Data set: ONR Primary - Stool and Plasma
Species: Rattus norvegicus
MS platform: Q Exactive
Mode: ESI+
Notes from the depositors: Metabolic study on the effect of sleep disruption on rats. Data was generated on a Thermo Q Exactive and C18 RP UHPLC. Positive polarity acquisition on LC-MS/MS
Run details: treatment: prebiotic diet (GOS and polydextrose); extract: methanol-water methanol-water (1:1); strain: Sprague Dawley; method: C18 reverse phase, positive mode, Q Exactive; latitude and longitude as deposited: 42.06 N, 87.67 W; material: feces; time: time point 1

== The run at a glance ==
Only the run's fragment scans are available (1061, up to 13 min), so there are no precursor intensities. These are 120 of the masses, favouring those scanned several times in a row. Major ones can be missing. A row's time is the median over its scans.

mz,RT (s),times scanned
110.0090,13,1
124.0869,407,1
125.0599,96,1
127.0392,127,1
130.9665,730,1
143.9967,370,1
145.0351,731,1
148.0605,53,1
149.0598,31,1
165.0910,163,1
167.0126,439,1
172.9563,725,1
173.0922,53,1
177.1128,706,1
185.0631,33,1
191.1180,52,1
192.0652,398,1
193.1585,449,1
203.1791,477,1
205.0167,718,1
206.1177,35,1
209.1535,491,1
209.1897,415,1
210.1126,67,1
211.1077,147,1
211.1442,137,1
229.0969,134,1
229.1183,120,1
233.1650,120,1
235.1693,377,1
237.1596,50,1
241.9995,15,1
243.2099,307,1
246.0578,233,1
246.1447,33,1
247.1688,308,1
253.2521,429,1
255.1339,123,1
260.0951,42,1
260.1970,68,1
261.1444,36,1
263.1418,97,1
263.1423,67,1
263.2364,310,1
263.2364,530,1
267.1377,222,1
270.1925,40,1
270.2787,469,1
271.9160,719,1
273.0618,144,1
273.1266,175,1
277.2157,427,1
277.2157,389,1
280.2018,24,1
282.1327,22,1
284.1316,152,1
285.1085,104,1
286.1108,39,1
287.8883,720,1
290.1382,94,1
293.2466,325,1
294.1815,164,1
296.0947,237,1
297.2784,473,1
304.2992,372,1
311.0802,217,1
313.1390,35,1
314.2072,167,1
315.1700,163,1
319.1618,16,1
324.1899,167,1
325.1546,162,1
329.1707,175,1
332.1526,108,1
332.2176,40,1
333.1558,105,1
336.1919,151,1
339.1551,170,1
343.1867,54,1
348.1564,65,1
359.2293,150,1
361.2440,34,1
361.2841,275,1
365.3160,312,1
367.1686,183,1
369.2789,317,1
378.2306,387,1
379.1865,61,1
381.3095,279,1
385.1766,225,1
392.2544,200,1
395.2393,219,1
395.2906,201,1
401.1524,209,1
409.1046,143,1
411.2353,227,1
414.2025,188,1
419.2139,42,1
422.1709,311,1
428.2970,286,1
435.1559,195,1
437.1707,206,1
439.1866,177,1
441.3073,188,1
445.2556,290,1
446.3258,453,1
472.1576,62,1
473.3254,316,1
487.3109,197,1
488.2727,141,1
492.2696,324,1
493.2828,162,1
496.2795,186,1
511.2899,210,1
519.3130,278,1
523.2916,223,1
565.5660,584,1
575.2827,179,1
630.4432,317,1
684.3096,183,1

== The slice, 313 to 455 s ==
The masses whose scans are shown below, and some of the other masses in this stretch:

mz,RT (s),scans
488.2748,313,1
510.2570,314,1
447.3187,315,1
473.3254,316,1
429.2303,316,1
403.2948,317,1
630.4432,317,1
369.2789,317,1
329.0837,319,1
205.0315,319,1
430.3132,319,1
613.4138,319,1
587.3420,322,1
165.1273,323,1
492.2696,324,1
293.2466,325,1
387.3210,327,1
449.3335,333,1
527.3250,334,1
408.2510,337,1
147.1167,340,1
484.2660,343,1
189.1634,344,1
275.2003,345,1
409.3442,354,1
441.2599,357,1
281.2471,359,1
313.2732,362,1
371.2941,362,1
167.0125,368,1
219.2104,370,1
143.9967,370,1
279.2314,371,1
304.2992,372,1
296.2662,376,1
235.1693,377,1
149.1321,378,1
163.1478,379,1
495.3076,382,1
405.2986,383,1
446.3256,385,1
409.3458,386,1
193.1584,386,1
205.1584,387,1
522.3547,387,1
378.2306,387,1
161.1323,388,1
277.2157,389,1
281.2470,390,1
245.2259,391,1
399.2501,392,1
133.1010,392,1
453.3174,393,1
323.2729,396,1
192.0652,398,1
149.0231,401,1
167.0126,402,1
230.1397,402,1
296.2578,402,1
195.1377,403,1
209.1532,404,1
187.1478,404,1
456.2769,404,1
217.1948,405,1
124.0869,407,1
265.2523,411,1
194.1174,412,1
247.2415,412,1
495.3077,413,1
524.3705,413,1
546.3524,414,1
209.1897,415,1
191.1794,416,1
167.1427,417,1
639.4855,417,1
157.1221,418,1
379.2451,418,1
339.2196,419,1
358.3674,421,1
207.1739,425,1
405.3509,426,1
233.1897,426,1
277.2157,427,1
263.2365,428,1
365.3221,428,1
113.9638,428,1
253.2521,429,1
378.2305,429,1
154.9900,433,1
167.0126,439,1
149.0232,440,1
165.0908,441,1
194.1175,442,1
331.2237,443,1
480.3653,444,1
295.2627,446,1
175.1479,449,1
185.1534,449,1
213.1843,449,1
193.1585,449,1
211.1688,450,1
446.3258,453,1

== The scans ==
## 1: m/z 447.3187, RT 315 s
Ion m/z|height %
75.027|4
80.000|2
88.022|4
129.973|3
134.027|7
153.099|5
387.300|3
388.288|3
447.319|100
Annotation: Tentative composition C24H44N2NaO4+.

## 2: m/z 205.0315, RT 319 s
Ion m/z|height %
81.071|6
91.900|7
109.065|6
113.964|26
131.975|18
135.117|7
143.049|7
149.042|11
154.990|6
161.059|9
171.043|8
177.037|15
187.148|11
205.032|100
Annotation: Losses from the precursor: CO to 177.037, H2S to 171.043. Formula: undetermined. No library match.

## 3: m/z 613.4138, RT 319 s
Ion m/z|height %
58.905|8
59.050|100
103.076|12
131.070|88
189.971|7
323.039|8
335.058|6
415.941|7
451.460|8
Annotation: Ion formula C30H61O12+; adduct and structure open. Another ion of the same compound would help confirm this.
Peaks: 59.050 = C3H7O+; 103.076 = C5H11O2+; 131.070 = C6H11O3+

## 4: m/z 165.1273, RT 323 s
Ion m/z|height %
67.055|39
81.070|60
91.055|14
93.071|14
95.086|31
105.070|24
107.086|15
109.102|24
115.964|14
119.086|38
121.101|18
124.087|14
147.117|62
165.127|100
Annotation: Losses from the precursor: H2O to 147.117, C2H6O to 119.086. Ranked ion formulas (unconfirmed): C11H17O+, score 0.96. Under C11H17O+: assigned ions: 147.117 C11H15+, 121.101 C9H13+, 119.086 C9H11+, 109.102 C8H13+, 107.086 C8H11+, 105.070 C8H9+, 95.086 C7H11+, 93.071 C7H9+, 91.055 C7H7+, 81.070 C6H9+, 67.055 C5H7+. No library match.

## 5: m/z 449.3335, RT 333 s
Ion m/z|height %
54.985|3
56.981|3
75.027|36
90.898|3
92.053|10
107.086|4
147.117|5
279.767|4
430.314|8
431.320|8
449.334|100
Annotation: Fragments with one fitting formula: 147.117 C11H15+, 107.086 C8H11+. Formula: undetermined. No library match.

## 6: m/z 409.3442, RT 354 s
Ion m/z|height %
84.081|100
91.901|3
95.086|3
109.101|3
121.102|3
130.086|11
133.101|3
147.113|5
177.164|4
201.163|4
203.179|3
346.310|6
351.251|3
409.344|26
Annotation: Likely formula C24H44N2O3 ([M+H]+, ion C24H45N2O3+). Class: Carboxylic acids and derivatives.
Peaks: 84.081 = C5H10N+; 130.086 = C6H12NO2+; 147.113 = C6H15N2O2+; 346.310 = C23H40NO+ loss of CH5NO2; 409.344 = precursor

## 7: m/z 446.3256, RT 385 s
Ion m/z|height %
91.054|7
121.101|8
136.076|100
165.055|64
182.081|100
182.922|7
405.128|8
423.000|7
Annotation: Ion formula C27H44NO4+; adduct and structure open. Class: Carboxylic acids and derivatives.
Peaks: 91.054 = C7H7+; 121.101 = C9H13+; 136.076 = C8H10NO+; 165.055 = C9H9O3+; 182.081 = C9H12NO3+

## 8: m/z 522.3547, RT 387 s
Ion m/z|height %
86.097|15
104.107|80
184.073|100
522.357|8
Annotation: Ion formula C26H53NO7P+; adduct and structure open. Class: Glycerophospholipids.
Peaks: 86.097 = C5H12N+; 104.107 = C5H14NO+; 184.073 = C5H15NO4P+; 522.357 = precursor

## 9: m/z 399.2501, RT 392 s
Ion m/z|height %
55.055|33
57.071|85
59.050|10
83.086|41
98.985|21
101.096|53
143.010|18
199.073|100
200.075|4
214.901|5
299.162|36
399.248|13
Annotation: Ion formula C18H40O7P+; adduct and structure open. Class: Organic phosphoric acids and derivatives.
Peaks: 55.055 = C4H7+; 57.071 = C4H9+; 59.050 = C3H7O+; 83.086 = C6H11+; 98.985 = H4O4P+; 101.096 = C6H13O+; 143.010 = C2H8O5P+; 199.073 = C6H16O5P+; 299.162 = C12H28O6P+ loss of C6H12O; 399.248 = precursor

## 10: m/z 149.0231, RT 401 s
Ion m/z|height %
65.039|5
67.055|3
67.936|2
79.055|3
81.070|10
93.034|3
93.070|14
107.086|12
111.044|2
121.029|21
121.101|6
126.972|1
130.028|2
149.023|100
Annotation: Ion formula C8H5O3+; adduct and structure open.

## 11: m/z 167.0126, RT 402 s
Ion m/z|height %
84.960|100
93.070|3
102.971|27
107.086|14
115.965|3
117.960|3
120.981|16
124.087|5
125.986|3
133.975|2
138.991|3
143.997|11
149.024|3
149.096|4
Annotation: Reads as inorganic or metal-containing ion.

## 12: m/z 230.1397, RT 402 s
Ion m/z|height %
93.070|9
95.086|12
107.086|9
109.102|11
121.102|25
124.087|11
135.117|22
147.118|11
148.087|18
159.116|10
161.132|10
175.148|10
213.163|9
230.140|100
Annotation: Likely formula C12H15N5 ([M+H]+, ion C12H16N5+). This scan alone may not settle the call.
Peaks: 93.070 = C7H9+ loss of C5H7N5; 95.086 = C7H11+ loss of C5H5N5; 107.086 = C8H11+ loss of C4H5N5; 109.102 = C8H13+ loss of C4H3N5; 121.102 = C9H13+ loss of C3H3N5; 124.087 = C6H10N3+ loss of C6H6N2; 148.087 = C8H10N3+ loss of C4H6N2; 230.140 = precursor

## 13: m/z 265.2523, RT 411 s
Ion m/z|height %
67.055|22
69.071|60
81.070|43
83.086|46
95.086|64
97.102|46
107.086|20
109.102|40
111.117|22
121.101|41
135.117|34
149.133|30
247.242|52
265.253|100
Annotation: [M+H-H2O]+ of FA 18:1, C18H34O2; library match, given at the level the spectrum supports. Belongs to fatty acid.
Peaks: 67.055 = C5H7+ loss of C13H26O; 69.071 = C5H9+ loss of C13H24O; 81.070 = C6H9+ loss of C12H24O; 83.086 = C6H11+ loss of C12H22O; 95.086 = C7H11+ loss of C11H22O; 97.102 = C7H13+ loss of C11H20O; 107.086 = C8H11+ loss of C10H22O; 109.102 = C8H13+ loss of C10H20O; 111.117 = C8H15+ loss of C10H18O; 121.101 = C9H13+ loss of C9H20O; 135.117 = C10H15+ loss of C8H18O; 149.133 = C11H17+ loss of C7H16O; 247.242 = C18H31+ loss of H2O; 265.253 = precursor

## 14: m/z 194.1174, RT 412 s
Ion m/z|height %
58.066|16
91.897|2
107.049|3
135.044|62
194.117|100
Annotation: [M]+ of C11H16NO2; best candidate, uncertain: (4-carboxyphenyl)methyl-trimethylazanium, C[N+](C)(C)Cc1ccc(C(=O)O)cc1.
Candidates for C11H16NO2 [M]+, with the chance of each: (4-carboxyphenyl)methyl-trimethylazanium, C[N+](C)(C)Cc1ccc(C(=O)O)cc1, p=0.58; (3-carboxyphenyl)methyl-trimethylazanium, C[N+](C)(C)Cc1cccc(C(=O)O)c1, p=0.06; other, p=0.36
Peaks: 58.066 = C3H8N+ loss of C8H8O2; 107.049 = C7H7O+ loss of C4H9NO; 135.044 = C8H7O2+ loss of C3H9N; 194.117 = precursor

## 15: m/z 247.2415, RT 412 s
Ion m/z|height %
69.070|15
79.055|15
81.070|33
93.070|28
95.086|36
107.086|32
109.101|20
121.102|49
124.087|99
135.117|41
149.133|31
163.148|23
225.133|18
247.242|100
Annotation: Comes out with scan 13, and the two masses fit one molecule, C18H34O2, as [M+H-H2O]+ there and [M+H-2H2O]+ here. That would make the ion C18H31+.
Candidates, with the chance of each: octadeca-7,9,12-trien-6-ol, CCCCCC=CCC=CC=CC(O)CCCCC as [M+H-H2O]+, p=0.16; octadeca-9,12,15-trien-8-ol, CCC=CCC=CCC=CC(O)CCCCCCC as [M+H-H2O]+, p=0.08; octadeca-3,6,9,12-tetraene, CCC=CCC=CCC=CCC=CCCCCC as [M+H]+, p=0.06; other, p=0.70
Peaks: 69.070 = C5H9+ loss of C13H22; 79.055 = C6H7+ loss of C12H24; 81.070 = C6H9+ loss of C12H22; 93.070 = C7H9+ loss of C11H22; 95.086 = C7H11+ loss of C11H20; 107.086 = C8H11+ loss of C10H20; 109.101 = C8H13+ loss of C10H18; 121.102 = C9H13+ loss of C9H18; 135.117 = C10H15+ loss of C8H16; 149.133 = C11H17+ loss of C7H14; 163.148 = C12H19+ loss of C6H12; 247.242 = precursor

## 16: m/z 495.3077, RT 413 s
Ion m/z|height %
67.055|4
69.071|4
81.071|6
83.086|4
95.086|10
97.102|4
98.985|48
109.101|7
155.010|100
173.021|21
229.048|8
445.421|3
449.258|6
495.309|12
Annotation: Likely formula C24H47O8P ([M+H]+, ion C24H48O8P+). Class: Glycerophospholipids.
Peaks: 69.071 = C5H9+; 81.071 = C6H9+; 83.086 = C6H11+; 95.086 = C7H11+; 98.985 = H4O4P+; 109.101 = C8H13+; 155.010 = C3H8O5P+; 173.021 = C3H10O6P+; 229.048 = C6H14O7P+; 495.309 = precursor

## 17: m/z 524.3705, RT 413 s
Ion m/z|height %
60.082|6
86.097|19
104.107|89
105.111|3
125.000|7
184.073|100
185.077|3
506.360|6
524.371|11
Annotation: LPC 18:0, C26H54NO7P, [M+H]+; lysophosphatidylcholine by its class-specific fragments. The spectrum gives chain length, not branching or attachment site.
Peaks: 60.082 = C3H10N+; 86.097 = C5H12N+; 104.107 = C5H14NO+; 125.000 = C2H6O4P+; 184.073 = C5H15NO4P+; 506.360 = C26H53NO6P+ loss of H2O; 524.371 = precursor

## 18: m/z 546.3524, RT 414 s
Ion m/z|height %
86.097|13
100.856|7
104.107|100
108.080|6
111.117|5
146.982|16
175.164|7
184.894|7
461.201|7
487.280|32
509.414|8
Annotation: Appears at about the same time as scan 17, and together they fit one molecule, C26H54NO7P, as [M+H]+ there and [M+Na]+ here. Tentatively the lipid LPC 18:0 (C26H54NO7P, [M+Na]+).
Peaks: 86.097 = C5H12N+; 104.107 = C5H14NO+; 111.117 = C8H15+; 146.982 = C2H5NaO4P+; 487.280 = C23H45NaO7P+ loss of C3H9N

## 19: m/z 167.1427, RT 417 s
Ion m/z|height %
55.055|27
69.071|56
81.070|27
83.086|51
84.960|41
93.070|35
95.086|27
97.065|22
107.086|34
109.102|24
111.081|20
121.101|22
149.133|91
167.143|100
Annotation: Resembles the [M+H-H2O]+ spectrum of Citronellic acid (CC(C)=CCCC(C)CC(=O)O, m/z 153.1274); the precursor differs by +CH2. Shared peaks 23, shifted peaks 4. That gives C11H19O+. Reads as one more CH2 (methylated form or homolog). The scaffold is a hypothesis.
Peaks: 55.055 = C4H7+ loss of C7H12O; 69.071 = C5H9+ loss of C6H10O; 81.070 = C6H9+ loss of C5H10O; 83.086 = C6H11+ loss of C5H8O; 93.070 = C7H9+ loss of C4H10O; 95.086 = C7H11+ loss of C4H8O; 97.065 = C6H9O+ loss of C5H10; 107.086 = C8H11+ loss of C3H8O; 109.102 = C8H13+ loss of C3H6O; 111.081 = C7H11O+ loss of C4H8; 121.101 = C9H13+ loss of C2H6O; 149.133 = C11H17+ loss of H2O; 167.143 = precursor

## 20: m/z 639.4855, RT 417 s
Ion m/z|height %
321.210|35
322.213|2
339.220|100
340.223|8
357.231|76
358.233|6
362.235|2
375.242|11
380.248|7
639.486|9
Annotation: Ranked ion formulas (unconfirmed): C36H68N2O5P+, score 0.10. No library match.

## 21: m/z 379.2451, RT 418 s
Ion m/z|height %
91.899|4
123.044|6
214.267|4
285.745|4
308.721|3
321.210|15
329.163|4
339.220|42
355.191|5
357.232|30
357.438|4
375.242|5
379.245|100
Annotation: Ion formula C20H36NaO5+; adduct and structure open. Another ion of the same compound would help confirm this.

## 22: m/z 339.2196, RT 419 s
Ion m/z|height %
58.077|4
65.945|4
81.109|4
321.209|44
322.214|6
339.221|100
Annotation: Losses from the precursor: H2O to 321.209. Ranked ion formulas (unconfirmed): C19H32ClN2O+, score 0.11. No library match.

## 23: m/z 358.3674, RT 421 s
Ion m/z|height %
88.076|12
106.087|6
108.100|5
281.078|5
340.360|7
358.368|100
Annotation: Ion formula C22H48NO2+; adduct and structure open.
Peaks: 88.076 = C4H10NO+; 106.087 = C4H12NO2+; 358.368 = precursor

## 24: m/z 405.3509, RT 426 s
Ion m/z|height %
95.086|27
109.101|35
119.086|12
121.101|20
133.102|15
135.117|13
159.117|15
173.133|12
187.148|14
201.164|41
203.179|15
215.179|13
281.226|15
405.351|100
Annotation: Tentative composition C30H45+.
Peaks: 95.086 = C7H11+; 109.101 = C8H13+; 119.086 = C9H11+; 121.101 = C9H13+; 133.102 = C10H13+; 135.117 = C10H15+; 159.117 = C12H15+; 173.133 = C13H17+; 187.148 = C14H19+; 201.164 = C15H21+; 203.179 = C15H23+; 215.179 = C16H23+ loss of C14H22; 281.226 = C21H29+ loss of C9H16; 405.351 = precursor

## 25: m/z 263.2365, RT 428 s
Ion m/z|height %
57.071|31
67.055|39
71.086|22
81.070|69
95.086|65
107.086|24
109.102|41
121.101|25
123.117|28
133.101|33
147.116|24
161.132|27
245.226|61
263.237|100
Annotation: Ion formula C18H31O+; adduct and structure open. Class: Fatty Acyls.
Peaks: 57.071 = C4H9+; 67.055 = C5H7+ loss of C13H24O; 71.086 = C5H11+ loss of C13H20O; 81.070 = C6H9+ loss of C12H22O; 95.086 = C7H11+ loss of C11H20O; 107.086 = C8H11+ loss of C10H20O; 109.102 = C8H13+ loss of C10H18O; 121.101 = C9H13+ loss of C9H18O; 123.117 = C9H15+ loss of C9H16O; 133.101 = C10H13+ loss of C8H18O; 147.116 = C11H15+ loss of C7H16O; 161.132 = C12H17+ loss of C6H14O; 245.226 = C18H29+ loss of H2O; 263.237 = precursor

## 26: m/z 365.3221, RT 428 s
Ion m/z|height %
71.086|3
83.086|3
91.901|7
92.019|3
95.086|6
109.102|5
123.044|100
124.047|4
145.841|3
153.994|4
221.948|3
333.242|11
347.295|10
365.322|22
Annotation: Tentative composition C27H41+. This scan alone may not settle the call. Much of the strong signal is not assigned to this ion.

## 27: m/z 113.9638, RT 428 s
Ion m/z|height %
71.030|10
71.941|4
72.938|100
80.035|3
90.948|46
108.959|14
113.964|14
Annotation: Likely iron adduct ion: FeC2H4NO+.

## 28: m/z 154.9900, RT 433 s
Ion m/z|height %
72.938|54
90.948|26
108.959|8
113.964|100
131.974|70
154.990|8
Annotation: Reads as inorganic or metal-containing ion.

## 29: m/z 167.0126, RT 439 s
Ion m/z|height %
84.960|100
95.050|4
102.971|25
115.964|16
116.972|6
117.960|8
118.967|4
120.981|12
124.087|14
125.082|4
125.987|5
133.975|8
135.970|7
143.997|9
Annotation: Reads as inorganic or metal-containing ion.

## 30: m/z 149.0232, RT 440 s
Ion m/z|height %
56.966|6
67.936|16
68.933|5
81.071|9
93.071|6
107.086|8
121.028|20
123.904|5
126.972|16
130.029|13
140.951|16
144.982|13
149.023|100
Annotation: Tentative composition C8H5O3+.

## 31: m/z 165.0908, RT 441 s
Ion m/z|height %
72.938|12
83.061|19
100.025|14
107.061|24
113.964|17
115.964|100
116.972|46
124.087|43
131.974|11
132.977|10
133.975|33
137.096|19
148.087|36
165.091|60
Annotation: Tentative composition C10H13O2+. Much of the strong signal is not assigned to this ion.

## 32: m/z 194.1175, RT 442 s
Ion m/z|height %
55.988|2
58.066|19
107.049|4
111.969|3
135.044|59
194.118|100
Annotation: [M]+ of C11H16NO2; best candidate, uncertain: (4-carboxyphenyl)methyl-trimethylazanium, C[N+](C)(C)Cc1ccc(C(=O)O)cc1.
Candidates for C11H16NO2 [M]+, with the chance of each: (4-carboxyphenyl)methyl-trimethylazanium, C[N+](C)(C)Cc1ccc(C(=O)O)cc1, p=0.58; (3-carboxyphenyl)methyl-trimethylazanium, C[N+](C)(C)Cc1cccc(C(=O)O)c1, p=0.06; other, p=0.36
Peaks: 58.066 = C3H8N+ loss of C8H8O2; 107.049 = C7H7O+ loss of C4H9NO; 135.044 = C8H7O2+ loss of C3H9N; 194.118 = precursor

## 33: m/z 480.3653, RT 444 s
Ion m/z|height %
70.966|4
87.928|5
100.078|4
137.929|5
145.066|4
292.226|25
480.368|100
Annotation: Tentative composition C26H51NNaO5+.
Peaks: 145.066 = C10H9O+; 292.226 = C16H31NNaO2+ loss of C10H20O3; 480.368 = precursor

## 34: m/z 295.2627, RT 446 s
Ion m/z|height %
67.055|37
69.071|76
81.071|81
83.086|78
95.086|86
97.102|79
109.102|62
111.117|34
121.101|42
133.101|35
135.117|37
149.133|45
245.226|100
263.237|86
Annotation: Tentatively the lipid FA 18:1;O methyl ester (C19H36O3, [M+H-H2O]+).
Peaks: 67.055 = C5H7+; 69.071 = C5H9+; 81.071 = C6H9+; 83.086 = C6H11+; 95.086 = C7H11+; 97.102 = C7H13+ loss of C12H22O2; 109.102 = C8H13+ loss of C11H22O2; 111.117 = C8H15+ loss of C11H20O2; 121.101 = C9H13+ loss of C10H22O2; 133.101 = C10H13+; 135.117 = C10H15+ loss of C9H20O2; 149.133 = C11H17+ loss of C8H18O2; 245.226 = C18H29+; 263.237 = C18H31O+ loss of CH4O

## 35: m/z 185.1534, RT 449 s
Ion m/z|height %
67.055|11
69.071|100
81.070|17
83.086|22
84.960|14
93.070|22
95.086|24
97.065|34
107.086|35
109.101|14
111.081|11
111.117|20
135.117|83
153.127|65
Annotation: Likely formula C11H20O2 ([M+H]+, ion C11H21O2+).
Peaks: 67.055 = C5H7+ loss of C6H14O2; 69.071 = C5H9+ loss of C6H12O2; 81.070 = C6H9+ loss of C5H12O2; 83.086 = C6H11+ loss of C5H10O2; 93.070 = C7H9+; 95.086 = C7H11+ loss of C4H10O2; 97.065 = C6H9O+ loss of C5H12O; 107.086 = C8H11+; 109.101 = C8H13+ loss of C3H8O2; 111.081 = C7H11O+ loss of C4H10O; 111.117 = C8H15+ loss of C3H6O2; 135.117 = C10H15+; 153.127 = C10H17O+ loss of CH4O

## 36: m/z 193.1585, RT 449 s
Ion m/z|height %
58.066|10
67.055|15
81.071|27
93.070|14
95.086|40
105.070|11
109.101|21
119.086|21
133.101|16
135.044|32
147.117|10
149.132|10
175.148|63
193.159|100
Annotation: Likely formula C13H20O ([M+H]+, ion C13H21O+).
Peaks: 67.055 = C5H7+ loss of C8H14O; 81.071 = C6H9+ loss of C7H12O; 93.070 = C7H9+ loss of C6H12O; 95.086 = C7H11+ loss of C6H10O; 105.070 = C8H9+ loss of C5H12O; 109.101 = C8H13+ loss of C5H8O; 119.086 = C9H11+ loss of C4H10O; 133.101 = C10H13+ loss of C3H8O; 147.117 = C11H15+ loss of C2H6O; 149.132 = C11H17+ loss of C2H4O; 175.148 = C13H19+ loss of H2O; 193.159 = precursor

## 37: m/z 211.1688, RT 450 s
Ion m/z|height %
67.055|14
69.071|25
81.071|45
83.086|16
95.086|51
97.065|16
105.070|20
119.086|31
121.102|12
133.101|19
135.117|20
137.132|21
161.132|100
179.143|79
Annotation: Tentatively the lipid FA 12:2 methyl ester (C13H22O2, [M+H]+).
Peaks: 67.055 = C5H7+ loss of C8H16O2; 69.071 = C5H9+ loss of C8H14O2; 81.071 = C6H9+ loss of C7H14O2; 83.086 = C6H11+ loss of C7H12O2; 95.086 = C7H11+ loss of C6H12O2; 97.065 = C6H9O+ loss of C7H14O; 105.070 = C8H9+; 121.102 = C9H13+ loss of C4H10O2; 133.101 = C10H13+; 135.117 = C10H15+ loss of C3H8O2; 137.132 = C10H17+ loss of C3H6O2; 161.132 = C12H17+; 179.143 = C12H19O+ loss of CH4O

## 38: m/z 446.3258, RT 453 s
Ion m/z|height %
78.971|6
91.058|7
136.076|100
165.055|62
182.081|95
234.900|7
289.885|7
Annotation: Ion formula C27H44NO4+; adduct and structure open. Class: Carboxylic acids and derivatives.
Peaks: 136.076 = C8H10NO+; 165.055 = C9H9O3+; 182.081 = C9H12NO3+

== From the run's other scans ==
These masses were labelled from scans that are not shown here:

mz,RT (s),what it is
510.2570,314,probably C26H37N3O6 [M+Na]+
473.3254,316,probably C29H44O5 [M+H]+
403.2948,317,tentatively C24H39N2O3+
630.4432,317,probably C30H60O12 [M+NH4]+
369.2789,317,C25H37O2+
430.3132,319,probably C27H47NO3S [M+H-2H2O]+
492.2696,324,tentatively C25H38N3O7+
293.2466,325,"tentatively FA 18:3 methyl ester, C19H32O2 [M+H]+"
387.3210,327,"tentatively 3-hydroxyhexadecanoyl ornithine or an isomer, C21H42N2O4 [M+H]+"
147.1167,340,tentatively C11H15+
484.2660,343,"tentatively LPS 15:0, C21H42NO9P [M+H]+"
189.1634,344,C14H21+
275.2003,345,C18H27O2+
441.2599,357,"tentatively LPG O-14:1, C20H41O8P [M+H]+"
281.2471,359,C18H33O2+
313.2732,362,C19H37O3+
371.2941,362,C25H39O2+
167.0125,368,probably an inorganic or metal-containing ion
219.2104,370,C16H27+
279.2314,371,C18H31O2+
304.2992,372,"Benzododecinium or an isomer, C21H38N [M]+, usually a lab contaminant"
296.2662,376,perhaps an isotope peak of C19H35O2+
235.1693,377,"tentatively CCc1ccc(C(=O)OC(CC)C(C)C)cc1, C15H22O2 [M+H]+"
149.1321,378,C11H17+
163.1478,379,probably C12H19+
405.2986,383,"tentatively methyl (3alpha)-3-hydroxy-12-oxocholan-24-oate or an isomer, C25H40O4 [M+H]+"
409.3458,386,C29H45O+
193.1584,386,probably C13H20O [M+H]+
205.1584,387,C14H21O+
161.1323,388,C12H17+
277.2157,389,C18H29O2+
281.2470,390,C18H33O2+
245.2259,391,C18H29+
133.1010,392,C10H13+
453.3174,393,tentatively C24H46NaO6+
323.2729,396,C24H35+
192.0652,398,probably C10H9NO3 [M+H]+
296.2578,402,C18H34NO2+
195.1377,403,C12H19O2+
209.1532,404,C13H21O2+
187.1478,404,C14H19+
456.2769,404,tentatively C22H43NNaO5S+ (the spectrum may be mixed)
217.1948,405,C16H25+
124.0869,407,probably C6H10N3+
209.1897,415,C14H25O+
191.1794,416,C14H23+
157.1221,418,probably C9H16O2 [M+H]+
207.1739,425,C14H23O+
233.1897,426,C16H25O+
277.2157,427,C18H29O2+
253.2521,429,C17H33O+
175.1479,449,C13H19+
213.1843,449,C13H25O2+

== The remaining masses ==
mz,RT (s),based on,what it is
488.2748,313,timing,probably [M+H]+ of the molecule that gives 510.2570 (C26H37N3O6)
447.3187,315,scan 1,tentatively C24H44N2NaO4+
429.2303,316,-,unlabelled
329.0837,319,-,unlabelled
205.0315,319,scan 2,unlabelled
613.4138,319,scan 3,probably C30H61O12+
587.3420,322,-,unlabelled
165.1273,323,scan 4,unlabelled
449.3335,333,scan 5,unlabelled
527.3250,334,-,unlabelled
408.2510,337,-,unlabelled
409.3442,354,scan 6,probably C24H44N2O3 [M+H]+
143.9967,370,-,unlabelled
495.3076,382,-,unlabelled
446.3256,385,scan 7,C27H44NO4+
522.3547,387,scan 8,C26H53NO7P+
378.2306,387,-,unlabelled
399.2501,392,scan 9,C18H40O7P+
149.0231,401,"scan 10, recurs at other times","probably C8H5O3+ (perhaps background, or a peak's tail)"
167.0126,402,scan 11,probably an inorganic or metal-containing ion
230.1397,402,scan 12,probably C12H15N5 [M+H]+
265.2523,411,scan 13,"putatively FA 18:1, C18H34O2 [M+H-H2O]+"
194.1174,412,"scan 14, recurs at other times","tentatively (4-carboxyphenyl)methyl-trimethylazanium, C11H16NO2 [M]+, usually a lab contaminant (perhaps background, or a peak's tail)"
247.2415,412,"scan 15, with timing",probably [M+H-2H2O]+ of the molecule that gives 265.2523 (putatively FA 18:1)
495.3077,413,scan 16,probably C24H47O8P [M+H]+
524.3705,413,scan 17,"LPC 18:0, C26H54NO7P [M+H]+"
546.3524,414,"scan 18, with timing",probably [M+Na]+ of the molecule that gives 524.3705 (LPC 18:0)
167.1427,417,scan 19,C11H19O+
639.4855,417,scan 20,unlabelled
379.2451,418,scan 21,probably C20H36NaO5+
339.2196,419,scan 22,unlabelled
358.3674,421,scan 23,C22H48NO2+
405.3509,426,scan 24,tentatively C30H45+
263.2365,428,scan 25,C18H31O+
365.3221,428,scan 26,tentatively C27H41+ (the spectrum may be mixed)
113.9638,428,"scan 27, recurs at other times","probably an iron adduct ion (perhaps background, or a peak's tail)"
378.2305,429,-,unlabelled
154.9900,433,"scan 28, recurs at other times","probably an inorganic or metal-containing ion (perhaps background, or a peak's tail)"
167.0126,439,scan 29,probably an inorganic or metal-containing ion
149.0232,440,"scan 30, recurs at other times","tentatively C8H5O3+ (perhaps background, or a peak's tail)"
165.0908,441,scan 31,tentatively C10H13O2+ (the spectrum may be mixed)
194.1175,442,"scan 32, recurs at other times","tentatively (4-carboxyphenyl)methyl-trimethylazanium, C11H16NO2 [M]+, usually a lab contaminant (perhaps background, or a peak's tail)"
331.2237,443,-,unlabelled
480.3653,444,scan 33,tentatively C26H51NNaO5+
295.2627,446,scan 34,"tentatively FA 18:1;O methyl ester, C19H36O3 [M+H-H2O]+"
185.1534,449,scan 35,probably C11H20O2 [M+H]+
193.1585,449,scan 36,probably C13H20O [M+H]+
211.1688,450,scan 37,"tentatively FA 12:2 methyl ester, C13H22O2 [M+H]+"
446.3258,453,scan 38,C27H44NO4+

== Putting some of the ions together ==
- At 314 s, 2 masses probably come from one molecule, C26H37N3O6: 510.2570 [M+Na]+ and 488.2748 [M+H]+.
- At 411 s, 2 masses probably come from one molecule, putatively FA 18:1 (C18H34O2): 265.2523 [M+H-H2O]+ and 247.2415 [M+H-2H2O]+.
- At 413 s, 2 masses probably come from one molecule, LPC 18:0 (C26H54NO7P): 524.3705 [M+H]+ and 546.3524 [M+Na]+.